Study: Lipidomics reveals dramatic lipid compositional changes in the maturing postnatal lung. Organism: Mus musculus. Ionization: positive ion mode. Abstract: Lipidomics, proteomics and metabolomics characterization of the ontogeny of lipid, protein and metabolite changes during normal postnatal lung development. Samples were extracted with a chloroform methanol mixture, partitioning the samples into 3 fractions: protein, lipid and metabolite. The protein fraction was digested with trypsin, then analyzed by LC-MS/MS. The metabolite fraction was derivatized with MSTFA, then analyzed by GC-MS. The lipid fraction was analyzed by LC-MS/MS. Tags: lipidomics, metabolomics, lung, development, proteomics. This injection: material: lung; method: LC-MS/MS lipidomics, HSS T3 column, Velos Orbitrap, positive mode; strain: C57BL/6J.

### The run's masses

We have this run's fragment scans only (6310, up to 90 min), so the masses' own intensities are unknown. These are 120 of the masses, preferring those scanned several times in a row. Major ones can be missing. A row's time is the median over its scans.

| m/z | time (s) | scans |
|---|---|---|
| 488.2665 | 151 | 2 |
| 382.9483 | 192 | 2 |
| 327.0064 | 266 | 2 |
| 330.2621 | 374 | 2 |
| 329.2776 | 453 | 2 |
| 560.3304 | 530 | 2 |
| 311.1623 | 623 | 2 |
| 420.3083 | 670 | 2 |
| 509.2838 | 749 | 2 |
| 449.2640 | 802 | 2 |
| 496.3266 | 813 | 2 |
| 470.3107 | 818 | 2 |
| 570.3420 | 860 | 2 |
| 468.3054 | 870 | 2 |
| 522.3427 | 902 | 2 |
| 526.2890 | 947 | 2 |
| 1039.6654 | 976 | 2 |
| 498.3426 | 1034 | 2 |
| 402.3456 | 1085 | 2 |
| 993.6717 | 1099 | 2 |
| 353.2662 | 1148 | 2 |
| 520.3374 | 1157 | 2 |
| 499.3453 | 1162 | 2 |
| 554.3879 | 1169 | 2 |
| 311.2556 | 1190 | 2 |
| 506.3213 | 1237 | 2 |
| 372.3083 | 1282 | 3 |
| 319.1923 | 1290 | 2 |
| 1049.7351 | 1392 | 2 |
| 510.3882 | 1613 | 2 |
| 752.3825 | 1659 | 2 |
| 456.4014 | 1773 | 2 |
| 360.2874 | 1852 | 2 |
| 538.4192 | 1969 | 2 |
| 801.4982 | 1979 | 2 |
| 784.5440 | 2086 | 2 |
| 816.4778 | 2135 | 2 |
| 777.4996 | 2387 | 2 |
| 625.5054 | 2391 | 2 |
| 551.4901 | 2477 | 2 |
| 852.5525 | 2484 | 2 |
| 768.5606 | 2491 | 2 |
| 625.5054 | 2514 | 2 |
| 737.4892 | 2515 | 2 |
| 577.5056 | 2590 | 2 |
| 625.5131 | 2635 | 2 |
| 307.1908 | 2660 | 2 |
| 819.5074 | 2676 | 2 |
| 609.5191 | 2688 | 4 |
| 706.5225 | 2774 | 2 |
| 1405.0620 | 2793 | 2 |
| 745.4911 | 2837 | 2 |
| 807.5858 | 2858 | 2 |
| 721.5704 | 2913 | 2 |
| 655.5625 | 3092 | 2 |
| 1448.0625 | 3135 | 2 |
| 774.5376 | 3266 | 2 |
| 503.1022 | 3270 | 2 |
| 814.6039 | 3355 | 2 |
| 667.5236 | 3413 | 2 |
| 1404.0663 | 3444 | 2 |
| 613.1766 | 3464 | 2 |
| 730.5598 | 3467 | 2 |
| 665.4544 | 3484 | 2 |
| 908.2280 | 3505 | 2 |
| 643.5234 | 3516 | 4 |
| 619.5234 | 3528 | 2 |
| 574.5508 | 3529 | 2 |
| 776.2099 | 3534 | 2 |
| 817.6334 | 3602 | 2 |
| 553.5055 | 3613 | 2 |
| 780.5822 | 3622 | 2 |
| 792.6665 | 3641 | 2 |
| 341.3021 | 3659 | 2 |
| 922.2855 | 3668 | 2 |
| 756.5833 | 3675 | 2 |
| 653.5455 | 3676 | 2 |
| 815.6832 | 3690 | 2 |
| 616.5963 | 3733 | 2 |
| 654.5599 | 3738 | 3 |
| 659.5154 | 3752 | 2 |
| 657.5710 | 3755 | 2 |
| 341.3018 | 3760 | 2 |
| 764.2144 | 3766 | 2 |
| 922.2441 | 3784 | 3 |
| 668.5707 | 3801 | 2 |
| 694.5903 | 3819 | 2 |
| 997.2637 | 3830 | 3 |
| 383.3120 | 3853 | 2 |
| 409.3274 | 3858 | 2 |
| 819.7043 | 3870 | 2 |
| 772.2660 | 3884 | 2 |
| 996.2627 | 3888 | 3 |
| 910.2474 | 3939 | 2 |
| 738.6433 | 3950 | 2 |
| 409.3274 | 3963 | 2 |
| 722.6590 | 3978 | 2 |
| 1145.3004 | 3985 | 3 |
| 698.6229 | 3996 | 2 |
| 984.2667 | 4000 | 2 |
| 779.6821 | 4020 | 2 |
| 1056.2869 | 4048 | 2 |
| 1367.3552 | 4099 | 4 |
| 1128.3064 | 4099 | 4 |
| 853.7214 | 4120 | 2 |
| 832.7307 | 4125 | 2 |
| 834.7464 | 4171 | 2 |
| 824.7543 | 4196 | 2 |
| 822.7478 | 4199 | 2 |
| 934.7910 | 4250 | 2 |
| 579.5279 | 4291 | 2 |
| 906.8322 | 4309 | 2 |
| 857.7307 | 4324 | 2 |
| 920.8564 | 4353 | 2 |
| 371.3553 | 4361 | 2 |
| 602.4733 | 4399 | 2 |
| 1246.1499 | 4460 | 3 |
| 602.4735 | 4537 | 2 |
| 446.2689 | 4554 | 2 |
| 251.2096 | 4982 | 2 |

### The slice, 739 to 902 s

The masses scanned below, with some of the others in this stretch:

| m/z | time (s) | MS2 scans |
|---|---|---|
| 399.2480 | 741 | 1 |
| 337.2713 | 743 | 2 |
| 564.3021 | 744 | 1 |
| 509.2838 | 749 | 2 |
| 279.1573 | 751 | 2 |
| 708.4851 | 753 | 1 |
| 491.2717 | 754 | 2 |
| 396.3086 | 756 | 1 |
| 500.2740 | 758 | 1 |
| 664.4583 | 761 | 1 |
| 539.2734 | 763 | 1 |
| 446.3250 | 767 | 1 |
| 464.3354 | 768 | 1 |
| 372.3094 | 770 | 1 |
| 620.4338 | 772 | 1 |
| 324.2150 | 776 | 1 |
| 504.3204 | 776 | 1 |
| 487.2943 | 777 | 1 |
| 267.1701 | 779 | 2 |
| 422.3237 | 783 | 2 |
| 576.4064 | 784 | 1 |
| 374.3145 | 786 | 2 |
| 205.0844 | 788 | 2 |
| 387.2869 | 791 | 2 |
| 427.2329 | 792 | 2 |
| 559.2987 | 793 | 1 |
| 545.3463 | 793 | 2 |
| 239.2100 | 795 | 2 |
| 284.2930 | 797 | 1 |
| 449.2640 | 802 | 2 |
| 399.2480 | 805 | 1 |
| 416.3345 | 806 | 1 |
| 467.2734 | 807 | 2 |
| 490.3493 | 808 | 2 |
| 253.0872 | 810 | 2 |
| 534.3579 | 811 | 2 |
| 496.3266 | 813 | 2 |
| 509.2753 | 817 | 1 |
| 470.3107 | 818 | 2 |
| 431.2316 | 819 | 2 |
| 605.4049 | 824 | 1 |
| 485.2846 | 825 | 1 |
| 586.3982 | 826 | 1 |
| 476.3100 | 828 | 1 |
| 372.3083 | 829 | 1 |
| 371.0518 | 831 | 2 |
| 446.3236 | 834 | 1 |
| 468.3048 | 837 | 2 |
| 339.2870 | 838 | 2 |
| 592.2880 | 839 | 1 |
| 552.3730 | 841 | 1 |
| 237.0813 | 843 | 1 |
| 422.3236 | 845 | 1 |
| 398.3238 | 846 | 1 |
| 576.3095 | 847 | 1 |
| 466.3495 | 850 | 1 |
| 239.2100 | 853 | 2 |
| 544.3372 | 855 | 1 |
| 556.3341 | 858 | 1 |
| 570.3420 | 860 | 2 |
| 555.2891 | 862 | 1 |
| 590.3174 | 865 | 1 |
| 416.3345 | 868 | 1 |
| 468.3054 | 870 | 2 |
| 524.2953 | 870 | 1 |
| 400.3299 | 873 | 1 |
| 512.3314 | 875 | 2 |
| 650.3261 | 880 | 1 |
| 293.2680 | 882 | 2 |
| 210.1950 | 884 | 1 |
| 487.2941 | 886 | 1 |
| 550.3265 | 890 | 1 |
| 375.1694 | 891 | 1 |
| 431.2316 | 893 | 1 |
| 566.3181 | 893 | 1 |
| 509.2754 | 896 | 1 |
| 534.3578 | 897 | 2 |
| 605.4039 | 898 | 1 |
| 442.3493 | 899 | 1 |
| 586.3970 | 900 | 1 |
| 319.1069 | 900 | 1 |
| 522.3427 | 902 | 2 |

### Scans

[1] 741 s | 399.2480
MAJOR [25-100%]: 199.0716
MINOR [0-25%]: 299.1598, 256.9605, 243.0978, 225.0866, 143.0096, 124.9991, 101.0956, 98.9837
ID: [M+H]+ of Tri(butoxyethyl)phosphate (C18H39O7P); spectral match. CCCCOCCOP(=O)(OCCOCCCC)OCCOCCCC. Class: Organic phosphoric acids and derivatives.
Peak assignments: 299.1598 = C12H28O6P+ (*OP(=O)(OCCOCCCC)OCCOCCCC); 243.0978 = C8H20O6P+; 225.0866 = C8H18O5P+; 199.0716 = C6H16O5P+; 143.0096 = C2H8O5P+; 124.9991 = C2H6O4P+; 101.0956 = C6H13O+ (*CCOCCCC); 98.9837 = H4O4P+

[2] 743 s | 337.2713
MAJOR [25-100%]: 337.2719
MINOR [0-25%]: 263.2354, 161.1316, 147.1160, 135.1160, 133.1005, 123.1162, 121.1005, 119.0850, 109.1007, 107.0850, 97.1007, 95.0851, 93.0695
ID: Composition C21H37O3+; not identified further. Confidence 1.00.
Peak assignments: 337.2719 = C21H37O3+ (precursor); 263.2354 = C18H31O+ (loss of C3H6O2); 161.1316 = C12H17+; 147.1160 = C11H15+; 135.1160 = C10H15+; 133.1005 = C10H13+; 123.1162 = C9H15+; 121.1005 = C9H13+; 119.0850 = C9H11+; 109.1007 = C8H13+; 107.0850 = C8H11+; 97.1007 = C7H13+; 95.0851 = C7H11+; 93.0695 = C7H9+

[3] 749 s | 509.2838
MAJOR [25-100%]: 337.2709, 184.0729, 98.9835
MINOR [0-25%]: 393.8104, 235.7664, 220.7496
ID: Tentative formulas, best first: C24H46O9P+, score 0.27. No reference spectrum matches.

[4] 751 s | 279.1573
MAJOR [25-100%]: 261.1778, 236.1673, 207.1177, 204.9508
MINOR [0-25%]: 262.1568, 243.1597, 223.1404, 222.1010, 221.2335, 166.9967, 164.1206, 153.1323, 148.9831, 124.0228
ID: Ion formula probably C16H23O4+. A better scan would help confirm this. Much of the strong signal is not assigned to this ion.

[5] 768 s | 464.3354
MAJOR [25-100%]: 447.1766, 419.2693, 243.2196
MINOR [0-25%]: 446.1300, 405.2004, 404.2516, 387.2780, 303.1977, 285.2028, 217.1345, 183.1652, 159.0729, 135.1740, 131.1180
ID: Fragments with one fitting formula: 131.1180 C6H15N2O+. No formula scored well. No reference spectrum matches.

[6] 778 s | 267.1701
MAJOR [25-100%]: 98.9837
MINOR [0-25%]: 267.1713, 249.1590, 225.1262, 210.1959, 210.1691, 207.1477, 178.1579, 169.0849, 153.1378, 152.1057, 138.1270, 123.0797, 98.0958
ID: Tentatively Tributyl phosphate, CCCCOP(=O)(OCCCC)OCCCC (C12H27O4P, [M+H]+). Confidence 0.56. Class: Organic phosphoric acids and derivatives.
Candidates for C12H27O4P [M+H]+, with the chance of each: 0.56 Tributyl phosphate, CCCCOP(=O)(OCCCC)OCCCC; 0.04 Triisobutyl phosphate, CC(C)COP(=O)(OCC(C)C)OCC(C)C; 0.40 other
Peak assignments: 267.1713 = C12H28O4P+ (precursor); 98.9837 = H4O4P+

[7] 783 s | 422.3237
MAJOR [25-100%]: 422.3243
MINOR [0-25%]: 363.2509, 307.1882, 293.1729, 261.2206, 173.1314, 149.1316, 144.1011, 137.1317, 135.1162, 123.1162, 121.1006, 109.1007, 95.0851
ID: Composition C25H44NO4+; not identified further. Confidence 0.99. Class: Fatty Acyls.
Peak assignments: 422.3243 = C25H44NO4+ (precursor); 363.2509 = C22H35O4+ (loss of C3H9N); 307.1882 = C18H27O4+; 293.1729 = C17H25O4+; 261.2206 = C18H29O+; 173.1314 = C13H17+; 149.1316 = C11H17+; 144.1011 = C7H14NO2+; 137.1317 = C10H17+; 135.1162 = C10H15+; 123.1162 = C9H15+; 121.1006 = C9H13+; 109.1007 = C8H13+; 95.0851 = C7H11+

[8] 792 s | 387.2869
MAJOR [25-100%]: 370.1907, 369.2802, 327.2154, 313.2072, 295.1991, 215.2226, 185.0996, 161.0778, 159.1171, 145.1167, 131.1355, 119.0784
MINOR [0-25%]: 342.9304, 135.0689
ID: Composition C25H39O3+; not identified further. A better scan would help confirm this. Much of the strong signal is not assigned to this ion.

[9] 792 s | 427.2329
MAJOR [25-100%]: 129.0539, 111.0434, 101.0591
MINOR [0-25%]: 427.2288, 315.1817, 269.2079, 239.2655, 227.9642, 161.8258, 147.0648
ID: Fragments with one fitting formula: 129.0539 C6H9O3+, 111.0434 C6H7O2+, 101.0591 C5H9O2+. No formula scored well. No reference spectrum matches.

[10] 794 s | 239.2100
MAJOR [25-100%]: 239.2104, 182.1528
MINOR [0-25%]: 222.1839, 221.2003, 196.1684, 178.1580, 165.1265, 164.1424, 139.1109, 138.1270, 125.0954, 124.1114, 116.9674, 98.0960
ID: Likely formula C14H26N2O ([M+H]+, ion C14H27N2O+). Confidence 0.72.
Peak assignments: 239.2104 = C14H27N2O+ (precursor); 222.1839 = C14H24NO+ (loss of NH3); 221.2003 = C14H25N2+ (loss of H2O); 196.1684 = C12H22NO+ (loss of C2H5N); 182.1528 = C11H20NO+ (loss of C3H7N); 178.1580 = C12H20N+ (loss of C2H7NO); 165.1265 = C11H17O+ (loss of C3H10N2); 164.1424 = C11H18N+ (loss of C3H9NO); 139.1109 = C9H15O+; 138.1270 = C9H16N+; 125.0954 = C8H13O+; 124.1114 = C8H14N+; 98.0960 = C6H12N+

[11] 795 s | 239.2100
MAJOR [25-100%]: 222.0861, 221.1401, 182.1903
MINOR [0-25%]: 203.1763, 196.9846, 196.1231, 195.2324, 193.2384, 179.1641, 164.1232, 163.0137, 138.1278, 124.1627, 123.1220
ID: Composition C14H27N2O+; not identified further. A better scan would help confirm this. Much of the strong signal is not assigned to this ion.

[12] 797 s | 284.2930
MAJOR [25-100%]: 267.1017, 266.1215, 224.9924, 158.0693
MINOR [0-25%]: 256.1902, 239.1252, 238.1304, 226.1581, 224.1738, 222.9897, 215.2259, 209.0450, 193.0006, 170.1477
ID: Ion formula probably C18H38NO+. Much of the strong signal is not assigned to this ion.

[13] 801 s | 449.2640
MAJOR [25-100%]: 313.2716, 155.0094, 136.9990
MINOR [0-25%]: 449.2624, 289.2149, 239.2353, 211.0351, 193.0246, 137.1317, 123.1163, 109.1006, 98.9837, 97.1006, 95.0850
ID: Fragments with one fitting formula: 109.1006 C8H13+, 95.0850 C7H11+. Tentative formulas, best first: C22H42O7P+, score 0.13. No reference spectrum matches.

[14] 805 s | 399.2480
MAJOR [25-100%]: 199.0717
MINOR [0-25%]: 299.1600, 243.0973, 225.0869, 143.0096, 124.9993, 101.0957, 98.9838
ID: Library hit: Tri(butoxyethyl)phosphate; C18H39O7P; [M+H]+; O(CCCC)CCOP(=O)(OCCOCCCC)OCCOCCCC. Compound class: Organic phosphoric acids and derivatives.
Peak assignments: 299.1600 = C12H28O6P+ (*OP(=O)(OCCOCCCC)OCCOCCCC); 243.0973 = C8H20O6P+; 225.0869 = C8H18O5P+; 199.0717 = C6H16O5P+; 143.0096 = C2H8O5P+; 124.9993 = C2H6O4P+; 101.0957 = C6H13O+ (*CCOCCCC); 98.9838 = H4O4P+

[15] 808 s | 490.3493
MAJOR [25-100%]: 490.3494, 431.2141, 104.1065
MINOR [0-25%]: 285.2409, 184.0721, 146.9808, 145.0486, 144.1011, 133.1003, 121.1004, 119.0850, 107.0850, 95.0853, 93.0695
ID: Fragments with one fitting formula: 144.1011 C7H14NO2+, 133.1003 C10H13+, 104.1065 C5H14NO+, 93.0695 C7H9+. Possible markers: 104.1065 (choline). No formula scored well. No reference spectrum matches.

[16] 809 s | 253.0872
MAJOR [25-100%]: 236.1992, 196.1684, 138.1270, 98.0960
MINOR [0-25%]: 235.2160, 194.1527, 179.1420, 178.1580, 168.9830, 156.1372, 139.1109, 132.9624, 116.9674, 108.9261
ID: Fragments with one fitting formula: 139.1109 C9H15O+. No formula scored well. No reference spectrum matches.

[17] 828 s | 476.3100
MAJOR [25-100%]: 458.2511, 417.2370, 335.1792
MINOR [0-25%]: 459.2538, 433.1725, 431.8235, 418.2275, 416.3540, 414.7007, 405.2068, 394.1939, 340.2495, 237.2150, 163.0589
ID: A weak lead: LPC 16:1, C24H48NO7P, [M+H-H2O]+. Confidence 0.56.
Peak assignments: 417.2370 = C21H38O6P+ (loss of C3H9N)

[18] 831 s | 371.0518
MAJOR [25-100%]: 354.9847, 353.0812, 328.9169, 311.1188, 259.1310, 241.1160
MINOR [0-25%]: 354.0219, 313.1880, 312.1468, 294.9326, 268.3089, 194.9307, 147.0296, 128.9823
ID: Likely metal adduct ion. A better scan would help confirm this. Confidence 0.76.

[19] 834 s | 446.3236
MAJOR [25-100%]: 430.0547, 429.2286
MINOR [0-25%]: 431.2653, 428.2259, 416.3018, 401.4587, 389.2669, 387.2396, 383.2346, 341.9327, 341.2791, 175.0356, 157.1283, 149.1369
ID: Ion formula probably C27H44NO4+. Much of the strong signal is not assigned to this ion.

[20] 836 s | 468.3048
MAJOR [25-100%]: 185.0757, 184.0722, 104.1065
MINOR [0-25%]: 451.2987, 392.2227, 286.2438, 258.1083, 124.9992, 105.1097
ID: lysophosphatidylcholine; LPC 14:0; C22H46NO7P; [M+H]+.
Peak assignments: 184.0722 = C5H15NO4P+; 104.1065 = C5H14NO+

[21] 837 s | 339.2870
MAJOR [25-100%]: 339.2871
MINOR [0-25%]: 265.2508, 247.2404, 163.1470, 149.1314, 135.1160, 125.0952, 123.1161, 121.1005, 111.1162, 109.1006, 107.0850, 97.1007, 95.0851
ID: Composition C21H39O3+; not identified further. Confidence 1.00.
Peak assignments: 339.2871 = C21H39O3+ (precursor); 265.2508 = C18H33O+ (loss of C3H6O2); 247.2404 = C18H31+ (loss of C3H8O3); 163.1470 = C12H19+; 149.1314 = C11H17+; 135.1160 = C10H15+; 125.0952 = C8H13O+; 123.1161 = C9H15+; 121.1005 = C9H13+; 111.1162 = C8H15+; 109.1006 = C8H13+; 107.0850 = C8H11+; 97.1007 = C7H13+; 95.0851 = C7H11+

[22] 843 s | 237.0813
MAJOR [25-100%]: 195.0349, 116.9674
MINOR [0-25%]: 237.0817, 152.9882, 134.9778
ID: Likely inorganic or metal-containing ion. Confidence 0.93.

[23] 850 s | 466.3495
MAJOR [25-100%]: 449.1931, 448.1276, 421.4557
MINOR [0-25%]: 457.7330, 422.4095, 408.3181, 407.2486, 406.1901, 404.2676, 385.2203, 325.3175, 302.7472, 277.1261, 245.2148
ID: No formula scored well. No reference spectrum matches.

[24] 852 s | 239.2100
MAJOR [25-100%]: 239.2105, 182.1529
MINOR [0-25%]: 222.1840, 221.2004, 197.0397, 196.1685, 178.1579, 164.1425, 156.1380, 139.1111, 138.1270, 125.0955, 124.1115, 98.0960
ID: Likely formula C14H26N2O ([M+H]+, ion C14H27N2O+). Confidence 0.72.
Peak assignments: 239.2105 = C14H27N2O+ (precursor); 222.1840 = C14H24NO+ (loss of NH3); 221.2004 = C14H25N2+ (loss of H2O); 196.1685 = C12H22NO+ (loss of C2H5N); 182.1529 = C11H20NO+ (loss of C3H7N); 178.1579 = C12H20N+ (loss of C2H7NO); 164.1425 = C11H18N+ (loss of C3H9NO); 139.1111 = C9H15O+; 138.1270 = C9H16N+; 125.0955 = C8H13O+; 124.1115 = C8H14N+; 98.0960 = C6H12N+

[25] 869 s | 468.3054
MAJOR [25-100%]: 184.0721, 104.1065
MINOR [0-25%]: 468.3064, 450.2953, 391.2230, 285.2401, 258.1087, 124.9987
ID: Fragments are those of a lysophosphatidylcholine. Mass fits LPC 14:0, C22H46NO7P, as [M+H]+.
Peak assignments: 468.3064 = C22H47NO7P+ (precursor); 450.2953 = C22H45NO6P+ (loss of H2O); 184.0721 = C5H15NO4P+; 104.1065 = C5H14NO+

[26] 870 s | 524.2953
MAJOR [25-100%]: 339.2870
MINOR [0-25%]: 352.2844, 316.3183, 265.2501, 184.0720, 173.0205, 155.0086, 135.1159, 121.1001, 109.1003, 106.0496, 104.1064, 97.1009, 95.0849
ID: A weak lead: LPS 18:1, C24H46NO9P, [M+H]+. Confidence 0.53.
Peak assignments: 339.2870 = C21H39O3+; 184.0720 = C5H15NO4P+; 104.1064 = C5H14NO+

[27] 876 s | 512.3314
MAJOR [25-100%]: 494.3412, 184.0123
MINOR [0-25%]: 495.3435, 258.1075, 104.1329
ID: Composition C24H51NO8P+; not identified further. A better scan would help confirm this. Much of the strong signal is not assigned to this ion.

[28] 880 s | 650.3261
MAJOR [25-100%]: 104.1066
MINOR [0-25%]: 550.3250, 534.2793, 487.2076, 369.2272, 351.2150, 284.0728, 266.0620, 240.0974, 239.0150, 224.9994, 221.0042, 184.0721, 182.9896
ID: Fragments with one fitting formula: 104.1066 C5H14NO+. Possible markers: 104.1066 (choline). Tentative formulas, best first: C30H53NO12P+, score 0.31. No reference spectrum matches.

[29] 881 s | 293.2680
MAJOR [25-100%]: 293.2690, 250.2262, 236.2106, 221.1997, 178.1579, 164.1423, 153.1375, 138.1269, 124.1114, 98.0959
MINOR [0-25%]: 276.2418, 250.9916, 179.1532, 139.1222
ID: Likely formula C17H32N4 ([M+H]+, ion C17H33N4+). Confidence 0.95.
Peak assignments: 293.2690 = C17H33N4+ (precursor); 276.2418 = C17H30N3+ (loss of NH3); 250.2262 = C15H28N3+ (loss of C2H5N); 236.2106 = C14H26N3+ (loss of C3H7N); 221.1997 = C14H25N2+ (loss of C3H8N2); 179.1532 = C11H19N2+; 178.1579 = C12H20N+; 164.1423 = C11H18N+; 153.1375 = C9H17N2+; 139.1222 = C8H15N2+; 138.1269 = C9H16N+; 124.1114 = C8H14N+; 98.0959 = C6H12N+

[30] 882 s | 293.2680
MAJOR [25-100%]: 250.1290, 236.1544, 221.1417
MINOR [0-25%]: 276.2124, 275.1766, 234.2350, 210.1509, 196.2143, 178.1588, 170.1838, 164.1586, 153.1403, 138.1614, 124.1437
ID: Composition C17H33N4+; not identified further. A better scan would help confirm this. Much of the strong signal is not assigned to this ion.

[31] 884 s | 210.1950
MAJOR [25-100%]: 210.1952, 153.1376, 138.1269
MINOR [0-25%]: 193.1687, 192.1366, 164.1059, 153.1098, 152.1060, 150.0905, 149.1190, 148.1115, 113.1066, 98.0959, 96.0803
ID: Likely formula C12H23N3 ([M+H]+, ion C12H24N3+). Confidence 0.84.
Peak assignments: 210.1952 = C12H24N3+ (precursor); 193.1687 = C12H21N2+ (loss of NH3); 153.1376 = C9H17N2+ (loss of C3H7N); 149.1190 = C10H15N+•; 138.1269 = C9H16N+ (loss of C3H8N2); 113.1066 = C6H13N2+ (loss of C6H11N); 98.0959 = C6H12N+; 96.0803 = C6H10N+

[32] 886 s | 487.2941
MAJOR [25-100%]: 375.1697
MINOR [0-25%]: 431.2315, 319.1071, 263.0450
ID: Likely formula C29H43O4P ([M+H]+, ion C29H44O4P+). Confidence 0.94. Class: Organic phosphoric acids and derivatives.
Candidates for C29H43O4P [M+H]+, with the chance of each: 0.33 CC(C)(C)c1cc2c(c(C(C)(C)C)c1)OP(=O)(O)Oc1c(cc(C(C)(C)C)cc1C(C)(C)C)C2; 0.04 CC(C)(C)c1ccc2c(C(C)(C)C)c1Cc1c(C(C)(C)C)ccc(c1C(C)(C)C)OP(=O)(O)O2; 0.04 COP1(=O)Oc2c(cc(C(C)(C)C)cc2C(C)(C)C)-c2cc(C(C)(C)C)cc(C(C)(C)C)c2O1; 0.04 CC(C)(C)c1cc2c(c(C(C)(C)C)c1)Cc1c(cc(C(C)(C)C)cc1C(C)(C)C)OP(=O)(O)O2; 0.55 other
Peak assignments: 431.2315 = C25H36O4P+ (loss of C4H8); 375.1697 = C21H28O4P+; 319.1071 = C17H20O4P+

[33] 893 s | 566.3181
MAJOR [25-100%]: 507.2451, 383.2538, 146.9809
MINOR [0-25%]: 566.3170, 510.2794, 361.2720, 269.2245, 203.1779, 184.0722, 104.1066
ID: Likely formula C28H50NO7P ([M+Na]+, ion C28H50NNaO7P+). Confidence 0.92. Class: Glycerophospholipids.
Peak assignments: 566.3170 = C28H50NNaO7P+ (precursor); 507.2451 = C25H41NaO7P+ (loss of C3H9N); 361.2720 = C23H37O3+; 146.9809 = C2H5NaO4P+; 104.1066 = C5H14NO+

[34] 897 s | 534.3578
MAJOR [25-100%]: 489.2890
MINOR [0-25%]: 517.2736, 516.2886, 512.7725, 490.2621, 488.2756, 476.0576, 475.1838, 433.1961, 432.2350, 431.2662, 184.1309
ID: Tentative formulas, best first: C27H52NO9+, score 0.11. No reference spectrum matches.

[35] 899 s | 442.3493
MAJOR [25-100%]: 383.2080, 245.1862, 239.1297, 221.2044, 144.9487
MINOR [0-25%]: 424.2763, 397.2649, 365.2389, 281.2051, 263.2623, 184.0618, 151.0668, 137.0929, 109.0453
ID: Ion formula probably C25H48NO5+.

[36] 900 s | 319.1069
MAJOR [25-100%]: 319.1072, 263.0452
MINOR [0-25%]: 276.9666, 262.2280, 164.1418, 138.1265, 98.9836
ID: Neutral losses: C4H8 to 263.0452. Tentative formulas, best first: C17H20O4P+, score 0.52. The first would be C17H19O4P as [M+H]+. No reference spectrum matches.

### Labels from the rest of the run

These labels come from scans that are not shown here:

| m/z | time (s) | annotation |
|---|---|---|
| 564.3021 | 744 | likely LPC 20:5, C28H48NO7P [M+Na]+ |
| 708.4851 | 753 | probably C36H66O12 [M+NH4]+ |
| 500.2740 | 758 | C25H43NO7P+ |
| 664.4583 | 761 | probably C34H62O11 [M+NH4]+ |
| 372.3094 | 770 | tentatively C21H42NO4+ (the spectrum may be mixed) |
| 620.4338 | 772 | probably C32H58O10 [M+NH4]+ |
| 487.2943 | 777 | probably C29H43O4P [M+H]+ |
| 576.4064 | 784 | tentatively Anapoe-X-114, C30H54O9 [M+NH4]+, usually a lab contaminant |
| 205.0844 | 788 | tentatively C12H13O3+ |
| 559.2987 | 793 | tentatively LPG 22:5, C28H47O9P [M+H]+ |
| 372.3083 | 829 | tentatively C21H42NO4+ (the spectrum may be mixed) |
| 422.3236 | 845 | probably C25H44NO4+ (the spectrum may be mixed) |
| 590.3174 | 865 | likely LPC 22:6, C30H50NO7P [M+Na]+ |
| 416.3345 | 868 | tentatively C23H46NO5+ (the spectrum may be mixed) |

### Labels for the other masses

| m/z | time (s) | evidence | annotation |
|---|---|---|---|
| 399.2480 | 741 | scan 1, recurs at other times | putatively Tri(butoxyethyl)phosphate, C18H39O7P [M+H]+, usually a lab contaminant (perhaps background, or a peak's tail) |
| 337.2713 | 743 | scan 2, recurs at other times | C21H37O3+ (perhaps background, or a peak's tail) |
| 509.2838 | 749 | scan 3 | not assigned |
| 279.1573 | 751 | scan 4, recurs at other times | tentatively C16H23O4+ (the spectrum may be mixed) (perhaps background, or a peak's tail) |
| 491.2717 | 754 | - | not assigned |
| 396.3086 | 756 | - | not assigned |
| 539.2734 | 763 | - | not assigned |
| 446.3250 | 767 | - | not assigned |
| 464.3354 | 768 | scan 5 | not assigned |
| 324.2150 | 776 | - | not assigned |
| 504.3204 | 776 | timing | probably [M+NH4]+ of the molecule that gives 487.2943 (C29H43O4P) |
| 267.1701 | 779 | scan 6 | tentatively Tributyl phosphate, C12H27O4P [M+H]+, usually a lab contaminant |
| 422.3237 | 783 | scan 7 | C25H44NO4+ |
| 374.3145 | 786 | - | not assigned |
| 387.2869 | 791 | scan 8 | probably C25H39O3+ (the spectrum may be mixed) |
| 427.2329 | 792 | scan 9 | not assigned |
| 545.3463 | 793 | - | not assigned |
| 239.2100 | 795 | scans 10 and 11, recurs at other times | probably C14H26N2O [M+H]+ (perhaps background, or a peak's tail) |
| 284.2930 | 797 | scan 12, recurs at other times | tentatively C18H38NO+ (the spectrum may be mixed) (perhaps background, or a peak's tail) |
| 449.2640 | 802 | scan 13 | not assigned |
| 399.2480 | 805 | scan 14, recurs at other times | putatively Tri(butoxyethyl)phosphate, C18H39O7P [M+H]+, usually a lab contaminant (perhaps background, or a peak's tail) |
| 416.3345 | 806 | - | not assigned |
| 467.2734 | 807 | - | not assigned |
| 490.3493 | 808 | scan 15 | not assigned |
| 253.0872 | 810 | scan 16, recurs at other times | not assigned (perhaps background, or a peak's tail) |
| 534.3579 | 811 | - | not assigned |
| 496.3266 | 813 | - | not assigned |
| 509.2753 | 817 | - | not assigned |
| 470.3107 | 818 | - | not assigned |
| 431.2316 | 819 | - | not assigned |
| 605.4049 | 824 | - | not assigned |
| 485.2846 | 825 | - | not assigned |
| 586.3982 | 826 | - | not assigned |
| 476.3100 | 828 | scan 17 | tentatively LPC 16:1, C24H48NO7P [M+H-H2O]+ |
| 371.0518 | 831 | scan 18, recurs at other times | probably a metal adduct ion (perhaps background, or a peak's tail) |
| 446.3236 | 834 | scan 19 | tentatively C27H44NO4+ (the spectrum may be mixed) |
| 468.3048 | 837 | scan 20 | LPC 14:0, C22H46NO7P [M+H]+ |
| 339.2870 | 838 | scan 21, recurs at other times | C21H39O3+ (perhaps background, or a peak's tail) |
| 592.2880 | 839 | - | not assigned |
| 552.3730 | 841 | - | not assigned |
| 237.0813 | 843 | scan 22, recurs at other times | probably an inorganic or metal-containing ion (perhaps background, or a peak's tail) |
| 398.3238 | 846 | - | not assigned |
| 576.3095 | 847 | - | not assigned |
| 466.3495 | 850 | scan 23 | not assigned |
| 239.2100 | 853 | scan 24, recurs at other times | probably C14H26N2O [M+H]+ (perhaps background, or a peak's tail) |
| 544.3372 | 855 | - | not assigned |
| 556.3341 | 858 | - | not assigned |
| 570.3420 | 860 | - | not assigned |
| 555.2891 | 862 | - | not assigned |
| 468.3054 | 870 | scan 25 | LPC 14:0, C22H46NO7P [M+H]+ |
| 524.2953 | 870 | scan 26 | tentatively LPS 18:1, C24H46NO9P [M+H]+ |
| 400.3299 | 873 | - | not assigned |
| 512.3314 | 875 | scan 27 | probably C24H51NO8P+ (the spectrum may be mixed) |
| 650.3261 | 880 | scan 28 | not assigned |
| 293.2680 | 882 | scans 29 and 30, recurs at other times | probably C17H32N4 [M+H]+ (perhaps background, or a peak's tail) |
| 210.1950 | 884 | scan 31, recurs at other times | probably C12H23N3 [M+H]+ (perhaps background, or a peak's tail) |
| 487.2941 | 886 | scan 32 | probably C29H43O4P [M+H]+ |
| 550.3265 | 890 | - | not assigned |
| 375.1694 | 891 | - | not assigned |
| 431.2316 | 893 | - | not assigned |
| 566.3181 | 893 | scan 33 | probably C28H50NO7P [M+Na]+ |
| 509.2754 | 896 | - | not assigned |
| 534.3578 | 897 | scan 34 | not assigned |
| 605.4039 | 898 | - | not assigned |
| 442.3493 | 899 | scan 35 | tentatively C25H48NO5+ |
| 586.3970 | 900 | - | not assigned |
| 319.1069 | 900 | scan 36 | not assigned |
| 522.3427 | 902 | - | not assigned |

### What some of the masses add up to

- At 777 s, 2 masses probably come from one molecule, C29H43O4P: 487.2943 [M+H]+ and 504.3204 [M+NH4]+.